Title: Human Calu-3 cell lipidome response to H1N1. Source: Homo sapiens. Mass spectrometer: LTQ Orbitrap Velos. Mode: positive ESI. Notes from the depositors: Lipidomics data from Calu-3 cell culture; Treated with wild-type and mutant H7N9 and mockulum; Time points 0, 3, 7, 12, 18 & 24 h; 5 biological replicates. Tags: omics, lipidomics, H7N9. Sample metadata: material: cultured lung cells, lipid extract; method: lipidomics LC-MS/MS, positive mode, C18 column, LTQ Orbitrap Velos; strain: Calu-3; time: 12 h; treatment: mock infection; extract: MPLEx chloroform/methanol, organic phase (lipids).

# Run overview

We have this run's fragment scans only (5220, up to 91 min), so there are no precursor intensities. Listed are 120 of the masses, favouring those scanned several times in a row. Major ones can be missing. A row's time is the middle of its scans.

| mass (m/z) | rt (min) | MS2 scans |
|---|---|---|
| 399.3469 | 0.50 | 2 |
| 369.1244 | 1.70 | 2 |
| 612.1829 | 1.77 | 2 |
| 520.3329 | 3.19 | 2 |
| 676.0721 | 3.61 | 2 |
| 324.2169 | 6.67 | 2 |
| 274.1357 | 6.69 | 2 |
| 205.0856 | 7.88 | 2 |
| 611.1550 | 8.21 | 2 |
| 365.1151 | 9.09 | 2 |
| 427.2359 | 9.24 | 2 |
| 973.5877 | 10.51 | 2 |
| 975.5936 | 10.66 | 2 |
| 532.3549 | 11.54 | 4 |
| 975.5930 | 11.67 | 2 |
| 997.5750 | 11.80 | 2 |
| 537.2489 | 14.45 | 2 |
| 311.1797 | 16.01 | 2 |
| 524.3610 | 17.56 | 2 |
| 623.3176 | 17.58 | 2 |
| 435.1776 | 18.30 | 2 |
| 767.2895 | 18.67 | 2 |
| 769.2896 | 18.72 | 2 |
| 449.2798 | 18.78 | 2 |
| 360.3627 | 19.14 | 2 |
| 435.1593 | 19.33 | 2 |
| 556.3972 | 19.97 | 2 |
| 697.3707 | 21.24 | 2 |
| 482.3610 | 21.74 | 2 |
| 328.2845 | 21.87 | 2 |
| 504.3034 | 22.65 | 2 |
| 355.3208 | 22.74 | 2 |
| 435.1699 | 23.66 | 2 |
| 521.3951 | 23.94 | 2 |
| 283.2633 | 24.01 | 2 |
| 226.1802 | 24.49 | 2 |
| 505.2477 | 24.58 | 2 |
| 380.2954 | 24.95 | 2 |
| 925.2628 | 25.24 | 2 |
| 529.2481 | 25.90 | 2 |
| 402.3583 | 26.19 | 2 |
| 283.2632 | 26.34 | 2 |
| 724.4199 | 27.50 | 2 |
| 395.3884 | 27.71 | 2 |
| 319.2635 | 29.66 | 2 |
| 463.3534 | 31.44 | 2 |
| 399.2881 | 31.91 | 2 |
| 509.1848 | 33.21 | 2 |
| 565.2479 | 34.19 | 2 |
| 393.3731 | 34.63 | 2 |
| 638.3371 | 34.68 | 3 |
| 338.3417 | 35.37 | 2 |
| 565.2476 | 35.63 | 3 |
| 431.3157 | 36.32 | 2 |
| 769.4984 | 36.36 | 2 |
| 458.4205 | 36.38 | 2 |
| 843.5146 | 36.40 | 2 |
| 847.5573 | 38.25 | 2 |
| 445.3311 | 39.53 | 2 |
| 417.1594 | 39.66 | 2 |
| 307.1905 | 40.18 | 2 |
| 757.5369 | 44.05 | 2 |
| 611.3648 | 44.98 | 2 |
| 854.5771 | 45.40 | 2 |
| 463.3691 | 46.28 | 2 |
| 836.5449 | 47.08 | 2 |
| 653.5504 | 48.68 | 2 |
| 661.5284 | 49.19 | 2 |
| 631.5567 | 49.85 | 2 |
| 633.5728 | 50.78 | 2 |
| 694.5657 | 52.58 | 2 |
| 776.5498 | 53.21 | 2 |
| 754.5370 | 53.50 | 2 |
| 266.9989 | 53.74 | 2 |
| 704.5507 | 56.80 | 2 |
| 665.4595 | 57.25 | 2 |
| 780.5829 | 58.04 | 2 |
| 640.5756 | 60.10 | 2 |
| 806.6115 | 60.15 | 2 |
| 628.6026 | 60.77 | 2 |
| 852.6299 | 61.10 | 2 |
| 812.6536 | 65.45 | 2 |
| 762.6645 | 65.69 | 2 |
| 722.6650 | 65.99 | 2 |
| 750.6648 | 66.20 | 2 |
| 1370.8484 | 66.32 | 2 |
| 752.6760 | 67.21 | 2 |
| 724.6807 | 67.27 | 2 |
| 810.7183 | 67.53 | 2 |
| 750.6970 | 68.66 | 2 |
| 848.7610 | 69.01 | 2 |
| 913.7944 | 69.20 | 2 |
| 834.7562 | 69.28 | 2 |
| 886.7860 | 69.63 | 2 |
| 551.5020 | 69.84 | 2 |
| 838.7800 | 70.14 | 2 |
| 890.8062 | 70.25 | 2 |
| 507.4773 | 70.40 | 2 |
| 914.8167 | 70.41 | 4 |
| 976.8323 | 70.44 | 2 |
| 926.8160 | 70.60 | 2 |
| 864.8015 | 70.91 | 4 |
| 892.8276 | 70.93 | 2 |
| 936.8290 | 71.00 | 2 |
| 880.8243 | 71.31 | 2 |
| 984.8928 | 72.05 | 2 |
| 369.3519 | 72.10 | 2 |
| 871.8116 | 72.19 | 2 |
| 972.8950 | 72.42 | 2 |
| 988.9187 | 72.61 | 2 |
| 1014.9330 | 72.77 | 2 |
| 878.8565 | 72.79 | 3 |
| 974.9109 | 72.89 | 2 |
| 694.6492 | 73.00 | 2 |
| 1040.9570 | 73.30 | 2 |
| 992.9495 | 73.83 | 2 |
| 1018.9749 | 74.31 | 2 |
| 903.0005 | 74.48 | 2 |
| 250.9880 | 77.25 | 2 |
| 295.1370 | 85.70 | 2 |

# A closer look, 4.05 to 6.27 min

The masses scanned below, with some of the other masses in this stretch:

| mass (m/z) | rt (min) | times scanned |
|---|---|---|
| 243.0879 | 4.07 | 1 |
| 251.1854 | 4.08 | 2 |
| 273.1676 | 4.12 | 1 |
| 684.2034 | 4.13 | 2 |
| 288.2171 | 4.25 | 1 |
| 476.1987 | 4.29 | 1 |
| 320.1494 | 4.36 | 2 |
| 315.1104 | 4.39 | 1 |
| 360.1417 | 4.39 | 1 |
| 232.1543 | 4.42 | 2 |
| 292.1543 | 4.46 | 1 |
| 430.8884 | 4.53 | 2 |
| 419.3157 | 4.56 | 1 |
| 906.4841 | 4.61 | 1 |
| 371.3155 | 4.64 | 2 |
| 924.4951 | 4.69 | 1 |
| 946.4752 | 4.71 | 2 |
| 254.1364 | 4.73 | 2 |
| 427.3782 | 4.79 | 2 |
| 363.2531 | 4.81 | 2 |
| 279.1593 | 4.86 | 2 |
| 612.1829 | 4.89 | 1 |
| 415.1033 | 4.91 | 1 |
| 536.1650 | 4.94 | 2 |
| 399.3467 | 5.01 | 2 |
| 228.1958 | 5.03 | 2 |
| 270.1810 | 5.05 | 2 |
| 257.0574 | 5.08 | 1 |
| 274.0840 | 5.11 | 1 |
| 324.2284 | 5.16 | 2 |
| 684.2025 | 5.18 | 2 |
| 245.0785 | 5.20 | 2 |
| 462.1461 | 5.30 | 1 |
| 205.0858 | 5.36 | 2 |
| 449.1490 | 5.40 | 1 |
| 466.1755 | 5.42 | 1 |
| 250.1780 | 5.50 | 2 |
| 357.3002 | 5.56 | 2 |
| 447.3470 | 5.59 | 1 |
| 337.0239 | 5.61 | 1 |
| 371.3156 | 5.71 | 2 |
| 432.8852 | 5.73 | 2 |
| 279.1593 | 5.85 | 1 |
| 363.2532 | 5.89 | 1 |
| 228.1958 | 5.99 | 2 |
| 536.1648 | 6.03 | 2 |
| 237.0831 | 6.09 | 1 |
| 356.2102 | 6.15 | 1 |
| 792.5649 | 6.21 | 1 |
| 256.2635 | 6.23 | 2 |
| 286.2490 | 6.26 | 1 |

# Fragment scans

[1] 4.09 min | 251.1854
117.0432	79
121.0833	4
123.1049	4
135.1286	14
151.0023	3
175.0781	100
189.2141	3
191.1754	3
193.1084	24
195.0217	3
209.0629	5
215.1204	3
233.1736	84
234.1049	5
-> Composition C12H27O5+; not identified further. This scan alone may not settle the call. Some main peaks are unassigned, so the spectrum may be mixed.

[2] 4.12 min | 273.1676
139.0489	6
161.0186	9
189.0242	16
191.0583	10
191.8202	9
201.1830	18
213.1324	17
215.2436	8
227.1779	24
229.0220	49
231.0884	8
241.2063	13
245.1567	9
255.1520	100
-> Composition C12H26NaO5+; not identified further. Another ion of the same compound would help confirm this. Some main peaks are unassigned, so the spectrum may be mixed.

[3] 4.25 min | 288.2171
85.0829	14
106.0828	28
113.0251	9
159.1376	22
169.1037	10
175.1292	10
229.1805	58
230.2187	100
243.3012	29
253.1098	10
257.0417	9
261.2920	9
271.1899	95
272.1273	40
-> Tentative composition C15H30NO4+. Some main peaks are unassigned, so the spectrum may be mixed.

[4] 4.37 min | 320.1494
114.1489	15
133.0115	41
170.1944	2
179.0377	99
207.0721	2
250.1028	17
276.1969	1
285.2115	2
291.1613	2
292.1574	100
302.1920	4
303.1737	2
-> Composition C17H22NO5+; not identified further. This scan alone may not settle the call. Some main peaks are unassigned, so the spectrum may be mixed.

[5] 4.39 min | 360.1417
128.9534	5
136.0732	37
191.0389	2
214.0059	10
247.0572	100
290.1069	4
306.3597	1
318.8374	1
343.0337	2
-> Ion C17H23NNaO6+, likely [M+Na]+ of C17H23NO6; structure open.
Chance of each structure for C17H23NO6 [M+Na]+:
- COc1cc(C=CC(=O)O)cc(OC)c1OC(=O)CCCCCN (in silico), p=0.16
- not listed, p=0.84
Annotated peaks:
- m/z 247.0572 C11H12NaO5+
- m/z 136.0732 C6H11NNaO+

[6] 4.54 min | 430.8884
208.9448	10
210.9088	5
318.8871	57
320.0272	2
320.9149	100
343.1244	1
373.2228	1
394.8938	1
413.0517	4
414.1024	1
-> Likely inorganic or metal-containing ion.

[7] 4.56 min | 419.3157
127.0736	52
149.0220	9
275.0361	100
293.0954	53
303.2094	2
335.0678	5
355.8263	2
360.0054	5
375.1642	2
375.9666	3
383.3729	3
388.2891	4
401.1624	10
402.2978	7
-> Tentative composition C26H43O4+. This scan alone may not settle the call. Some main peaks are unassigned, so the spectrum may be mixed.

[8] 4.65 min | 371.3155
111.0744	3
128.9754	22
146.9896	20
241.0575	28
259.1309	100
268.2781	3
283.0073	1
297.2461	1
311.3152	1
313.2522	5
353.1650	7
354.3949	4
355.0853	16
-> Tentative composition C22H43O4+. This scan alone may not settle the call. Some main peaks are unassigned, so the spectrum may be mixed.

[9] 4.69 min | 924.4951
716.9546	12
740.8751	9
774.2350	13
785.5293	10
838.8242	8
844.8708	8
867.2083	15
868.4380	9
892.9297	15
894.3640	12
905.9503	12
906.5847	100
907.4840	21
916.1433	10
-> Tentative composition C47H74NO17+. This scan alone may not settle the call. Some main peaks are unassigned, so the spectrum may be mixed.

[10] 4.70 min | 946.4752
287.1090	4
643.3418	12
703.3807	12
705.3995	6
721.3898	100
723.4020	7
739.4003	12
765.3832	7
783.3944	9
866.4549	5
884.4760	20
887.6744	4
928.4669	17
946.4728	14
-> [M+Na]+ of C47H73NO17; a weak lead is CC1C=CC=CC=CC=CC=CC=CC=CC(OC2OC(C)C(O)C(N)C2O)CC2OC(O)(CC(O)C(O)CCC(O)CC(O)CC(O)CC(=O)OC(C)C(C)C1O)CC(O)C2C(=O)O or something close to it. Likely class: Organooxygen compounds.
Annotated peaks:
- m/z 946.4728 C47H73NNaO17+ (precursor)
- m/z 928.4669 C47H71NNaO16+ loss of H2O
- m/z 884.4760 C46H71NNaO14+ loss of CH2O3
- m/z 866.4549 C44H68NO16+ loss of C3H5NaO
- m/z 765.3832 C41H58NaO12+
- m/z 739.4003 C40H60NaO11+
- m/z 721.3898 C40H58NaO10+
- m/z 703.3807 C40H56NaO9+
- m/z 287.1090 C11H20NaO7+

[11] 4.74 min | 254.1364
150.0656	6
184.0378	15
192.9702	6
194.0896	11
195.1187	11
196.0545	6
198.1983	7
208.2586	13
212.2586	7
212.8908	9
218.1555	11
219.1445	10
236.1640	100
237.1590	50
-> Composition C11H21NNaO4+; not identified further. Another ion of the same compound would help confirm this. Some main peaks are unassigned, so the spectrum may be mixed.

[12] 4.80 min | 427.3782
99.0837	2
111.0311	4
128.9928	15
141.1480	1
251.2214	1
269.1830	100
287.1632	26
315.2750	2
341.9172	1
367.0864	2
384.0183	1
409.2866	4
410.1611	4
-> Composition C26H51O4+; not identified further. This scan alone may not settle the call. Some main peaks are unassigned, so the spectrum may be mixed.

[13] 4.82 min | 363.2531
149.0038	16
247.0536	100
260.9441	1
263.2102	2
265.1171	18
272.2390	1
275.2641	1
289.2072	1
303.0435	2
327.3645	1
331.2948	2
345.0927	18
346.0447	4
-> Tentative composition C22H35O4+. This scan alone may not settle the call. Some main peaks are unassigned, so the spectrum may be mixed.

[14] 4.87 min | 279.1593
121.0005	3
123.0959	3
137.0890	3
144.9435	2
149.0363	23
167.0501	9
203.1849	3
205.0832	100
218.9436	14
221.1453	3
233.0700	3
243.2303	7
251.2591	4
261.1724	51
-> Composition C16H23O4+; not identified further. This scan alone may not settle the call. Some main peaks are unassigned, so the spectrum may be mixed.

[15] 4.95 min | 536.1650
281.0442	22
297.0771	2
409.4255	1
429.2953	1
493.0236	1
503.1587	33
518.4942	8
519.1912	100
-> Likely siloxane background ion. This scan alone may not settle the call.

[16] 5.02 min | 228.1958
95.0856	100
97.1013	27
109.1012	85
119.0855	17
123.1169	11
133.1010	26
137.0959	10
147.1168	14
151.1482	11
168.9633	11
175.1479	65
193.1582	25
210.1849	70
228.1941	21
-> Composition C13H26NO2+; not identified further.
Annotated peaks:
- m/z 228.1941 C13H26NO2+ (precursor)
- m/z 210.1849 C13H24NO+ loss of H2O
- m/z 193.1582 C13H21O+ loss of H2O + NH3
- m/z 175.1479 C13H19+ loss of 2 H2O + NH3
- m/z 151.1482 C11H19+ loss of C2H7NO2
- m/z 147.1168 C11H15+
- m/z 133.1010 C10H13+
- m/z 123.1169 C9H15+
- m/z 119.0855 C9H11+
- m/z 109.1012 C8H13+
- m/z 97.1013 C7H13+
- m/z 95.0856 C7H11+

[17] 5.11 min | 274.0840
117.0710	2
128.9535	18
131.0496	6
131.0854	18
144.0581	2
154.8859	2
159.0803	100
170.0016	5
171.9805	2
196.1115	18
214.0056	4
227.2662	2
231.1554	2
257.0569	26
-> Tentative composition C11H17NO5P+.
Annotated peaks:
- m/z 257.0569 C11H14O5P+ loss of NH3
- m/z 131.0854 C10H11+
- m/z 131.0496 C9H7O+

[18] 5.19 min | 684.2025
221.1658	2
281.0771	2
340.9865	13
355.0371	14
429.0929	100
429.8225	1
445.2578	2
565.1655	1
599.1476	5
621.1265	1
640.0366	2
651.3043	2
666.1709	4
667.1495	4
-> Likely siloxane background ion. This scan alone may not settle the call.

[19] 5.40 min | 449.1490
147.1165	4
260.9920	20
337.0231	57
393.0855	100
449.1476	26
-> Tentative composition C19H31O8P2+. This scan alone may not settle the call.
Chance of each structure for C19H30O8P2 [M+H]+:
- CC(C)(C)c1ccc(OP2(=O)OCC3(COP(=O)(O)OC3)CO2)c(C(C)(C)C)c1, p=0.32
- not listed, p=0.68
Annotated peaks:
- m/z 449.1476 C19H31O8P2+ (precursor)
- m/z 393.0855 C15H23O8P2+ loss of C4H8
- m/z 337.0231 C11H15O8P2+
- m/z 260.9920 C5H11O8P2+

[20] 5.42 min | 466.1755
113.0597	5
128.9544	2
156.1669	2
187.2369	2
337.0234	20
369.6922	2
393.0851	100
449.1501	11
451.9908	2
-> Tentative composition C19H34NO8P2+. Another ion of the same compound would help confirm this.
Annotated peaks:
- m/z 449.1501 C19H31O8P2+ loss of NH3
- m/z 393.0851 C15H23O8P2+ loss of C4H11N
- m/z 337.0234 C11H15O8P2+
- m/z 113.0597 C6H9O2+

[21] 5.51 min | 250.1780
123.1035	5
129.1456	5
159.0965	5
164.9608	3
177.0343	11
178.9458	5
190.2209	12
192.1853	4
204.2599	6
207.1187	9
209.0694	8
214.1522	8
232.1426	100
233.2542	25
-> Tentative composition C13H25NNaO2+. Another ion of the same compound would help confirm this.

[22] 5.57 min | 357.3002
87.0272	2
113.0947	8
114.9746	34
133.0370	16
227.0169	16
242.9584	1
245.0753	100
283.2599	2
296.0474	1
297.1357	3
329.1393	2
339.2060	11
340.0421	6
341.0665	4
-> Composition C21H41O4+; not identified further. This scan alone may not settle the call. Some main peaks are unassigned, so the spectrum may be mixed.

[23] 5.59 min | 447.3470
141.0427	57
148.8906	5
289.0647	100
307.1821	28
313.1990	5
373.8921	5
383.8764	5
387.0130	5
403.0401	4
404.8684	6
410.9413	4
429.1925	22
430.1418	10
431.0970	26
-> Tentative composition C28H47O4+. This scan alone may not settle the call. Some main peaks are unassigned, so the spectrum may be mixed.

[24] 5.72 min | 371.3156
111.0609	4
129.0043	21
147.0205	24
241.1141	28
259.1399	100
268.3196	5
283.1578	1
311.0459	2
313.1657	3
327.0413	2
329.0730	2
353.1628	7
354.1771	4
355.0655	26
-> Composition C22H43O4+; not identified further. This scan alone may not settle the call. Some main peaks are unassigned, so the spectrum may be mixed.

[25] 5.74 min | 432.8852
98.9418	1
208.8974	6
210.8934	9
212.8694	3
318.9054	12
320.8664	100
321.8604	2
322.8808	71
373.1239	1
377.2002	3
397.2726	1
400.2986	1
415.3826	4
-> Likely inorganic or metal-containing ion. This scan alone may not settle the call.

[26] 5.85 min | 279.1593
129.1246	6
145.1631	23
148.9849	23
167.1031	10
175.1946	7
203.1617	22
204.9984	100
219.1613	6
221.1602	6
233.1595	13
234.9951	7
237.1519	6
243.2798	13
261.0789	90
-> Composition C16H23O4+; not identified further. This scan alone may not settle the call. Some main peaks are unassigned, so the spectrum may be mixed.

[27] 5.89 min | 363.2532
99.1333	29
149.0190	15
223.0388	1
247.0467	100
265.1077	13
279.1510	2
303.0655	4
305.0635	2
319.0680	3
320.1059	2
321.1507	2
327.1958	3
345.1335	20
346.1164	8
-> Composition C22H35O4+; not identified further. This scan alone may not settle the call. Some main peaks are unassigned, so the spectrum may be mixed.

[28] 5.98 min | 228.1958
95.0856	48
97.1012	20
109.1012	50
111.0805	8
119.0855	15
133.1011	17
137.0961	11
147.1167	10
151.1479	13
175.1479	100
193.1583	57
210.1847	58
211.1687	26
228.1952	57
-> Composition C13H26NO2+; not identified further. Likely class: Fatty Acyls.
Annotated peaks:
- m/z 228.1952 C13H26NO2+ (precursor)
- m/z 211.1687 C13H23O2+ loss of NH3
- m/z 210.1847 C13H24NO+ loss of H2O
- m/z 193.1583 C13H21O+ loss of H2O + NH3
- m/z 175.1479 C13H19+ loss of 2 H2O + NH3
- m/z 151.1479 C11H19+ loss of C2H7NO2
- m/z 147.1167 C11H15+
- m/z 133.1011 C10H13+
- m/z 119.0855 C9H11+
- m/z 111.0805 C7H11O+
- m/z 109.1012 C8H13+
- m/z 97.1012 C7H13+
- m/z 95.0856 C7H11+

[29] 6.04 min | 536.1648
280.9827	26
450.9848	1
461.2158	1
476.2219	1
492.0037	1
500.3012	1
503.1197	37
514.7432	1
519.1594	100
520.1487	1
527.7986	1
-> Likely siloxane background ion. This scan alone may not settle the call.

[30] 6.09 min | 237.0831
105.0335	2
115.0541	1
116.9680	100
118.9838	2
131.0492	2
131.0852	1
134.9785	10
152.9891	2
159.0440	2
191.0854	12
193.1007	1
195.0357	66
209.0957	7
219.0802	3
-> Likely inorganic or metal-containing ion. This scan alone may not settle the call.

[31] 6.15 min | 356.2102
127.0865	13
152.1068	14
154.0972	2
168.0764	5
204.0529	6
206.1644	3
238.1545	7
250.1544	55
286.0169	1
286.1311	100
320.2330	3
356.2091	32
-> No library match. Formula: undetermined. Fragments with one fitting formula: 152.1068 C9H14NO+, 127.0865 C6H11N2O+.

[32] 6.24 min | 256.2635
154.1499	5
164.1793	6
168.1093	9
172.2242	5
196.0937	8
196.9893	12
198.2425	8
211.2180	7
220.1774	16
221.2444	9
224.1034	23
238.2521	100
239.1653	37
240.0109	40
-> Tentative composition C16H34NO+.

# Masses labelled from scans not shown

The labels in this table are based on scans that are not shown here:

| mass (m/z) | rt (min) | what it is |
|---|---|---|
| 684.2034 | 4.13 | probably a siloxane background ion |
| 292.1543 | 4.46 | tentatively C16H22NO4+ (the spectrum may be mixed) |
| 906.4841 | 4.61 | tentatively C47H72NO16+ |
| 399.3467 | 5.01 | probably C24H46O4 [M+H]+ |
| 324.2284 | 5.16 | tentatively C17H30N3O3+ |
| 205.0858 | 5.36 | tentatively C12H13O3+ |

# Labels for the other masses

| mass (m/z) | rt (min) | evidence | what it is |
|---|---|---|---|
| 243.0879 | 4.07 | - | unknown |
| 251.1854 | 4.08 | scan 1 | probably C12H27O5+ (the spectrum may be mixed) |
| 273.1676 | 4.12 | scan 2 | probably C12H26NaO5+ (the spectrum may be mixed) |
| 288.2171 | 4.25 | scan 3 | tentatively C15H30NO4+ (the spectrum may be mixed) |
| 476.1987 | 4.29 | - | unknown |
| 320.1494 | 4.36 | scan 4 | probably C17H22NO5+ (the spectrum may be mixed) |
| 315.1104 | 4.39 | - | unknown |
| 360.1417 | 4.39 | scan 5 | probably C17H23NO6 [M+Na]+ |
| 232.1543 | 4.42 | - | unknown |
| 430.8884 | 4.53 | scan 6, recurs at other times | probably an inorganic or metal-containing ion (perhaps background, or a peak's tail) |
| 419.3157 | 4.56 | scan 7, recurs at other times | tentatively C26H43O4+ (the spectrum may be mixed) (perhaps background, or a peak's tail) |
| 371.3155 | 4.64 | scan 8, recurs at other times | tentatively C22H43O4+ (the spectrum may be mixed) (perhaps background, or a peak's tail) |
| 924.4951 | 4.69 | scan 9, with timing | probably [M+H]+ of the molecule that gives 946.4752 (C47H73NO17) |
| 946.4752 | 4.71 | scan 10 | tentatively CC1C=CC=CC=CC=CC=CC=CC=CC(OC2OC(C)C(O)C(N)C2O)CC2OC(O)(CC(O)C(O)CCC(O)CC(O)CC(O)CC(=O)OC(C)C(C)C1O)CC(O)C2C(=O)O or an isomer, C47H73NO17 [M+Na]+ |
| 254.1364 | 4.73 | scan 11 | probably C11H21NNaO4+ (the spectrum may be mixed) |
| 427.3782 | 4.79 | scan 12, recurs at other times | probably C26H51O4+ (the spectrum may be mixed) (perhaps background, or a peak's tail) |
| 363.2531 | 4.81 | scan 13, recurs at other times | tentatively C22H35O4+ (the spectrum may be mixed) (perhaps background, or a peak's tail) |
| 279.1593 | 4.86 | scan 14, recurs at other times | probably C16H23O4+ (the spectrum may be mixed) (perhaps background, or a peak's tail) |
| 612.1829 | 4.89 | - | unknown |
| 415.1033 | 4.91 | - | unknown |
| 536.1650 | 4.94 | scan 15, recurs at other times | probably a siloxane background ion (perhaps background, or a peak's tail) |
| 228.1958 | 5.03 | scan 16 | C13H26NO2+ |
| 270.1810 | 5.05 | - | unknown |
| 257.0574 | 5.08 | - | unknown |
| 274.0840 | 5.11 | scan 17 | tentatively C11H17NO5P+ |
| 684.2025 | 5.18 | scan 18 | probably a siloxane background ion |
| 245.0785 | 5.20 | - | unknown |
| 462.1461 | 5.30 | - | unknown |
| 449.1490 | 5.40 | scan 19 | tentatively C19H31O8P2+ |
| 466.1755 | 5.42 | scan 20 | tentatively C19H34NO8P2+ |
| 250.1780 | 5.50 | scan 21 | tentatively C13H25NNaO2+ |
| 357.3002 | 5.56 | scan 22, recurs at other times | probably C21H41O4+ (the spectrum may be mixed) (perhaps background, or a peak's tail) |
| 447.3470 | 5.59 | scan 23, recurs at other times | tentatively C28H47O4+ (the spectrum may be mixed) (perhaps background, or a peak's tail) |
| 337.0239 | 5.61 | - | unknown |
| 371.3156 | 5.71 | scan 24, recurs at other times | probably C22H43O4+ (the spectrum may be mixed) (perhaps background, or a peak's tail) |
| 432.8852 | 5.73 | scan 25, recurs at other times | probably an inorganic or metal-containing ion (perhaps background, or a peak's tail) |
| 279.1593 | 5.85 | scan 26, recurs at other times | probably C16H23O4+ (the spectrum may be mixed) (perhaps background, or a peak's tail) |
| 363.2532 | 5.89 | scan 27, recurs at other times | probably C22H35O4+ (the spectrum may be mixed) (perhaps background, or a peak's tail) |
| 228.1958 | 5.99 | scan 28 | C13H26NO2+ |
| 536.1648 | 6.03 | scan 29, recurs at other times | probably a siloxane background ion (perhaps background, or a peak's tail) |
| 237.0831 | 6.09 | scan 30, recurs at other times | probably an inorganic or metal-containing ion (perhaps background, or a peak's tail) |
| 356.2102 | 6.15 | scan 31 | unknown |
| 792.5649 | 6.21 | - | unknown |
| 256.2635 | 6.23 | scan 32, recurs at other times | tentatively C16H34NO+ (perhaps background, or a peak's tail) |
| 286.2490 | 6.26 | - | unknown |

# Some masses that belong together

- At 4.71 min, 2 masses probably come from one molecule, tentatively CC1C=CC=CC=CC=CC=CC=CC=CC(OC2OC(C)C(O)C(N)C2O)CC2OC(O)(CC(O)C(O)CCC(O)CC(O)CC(O)CC(=O)OC(C)C(C)C1O)CC(O)C2C(=O)O or an isomer (C47H73NO17): 946.4752 [M+Na]+ and 924.4951 [M+H]+.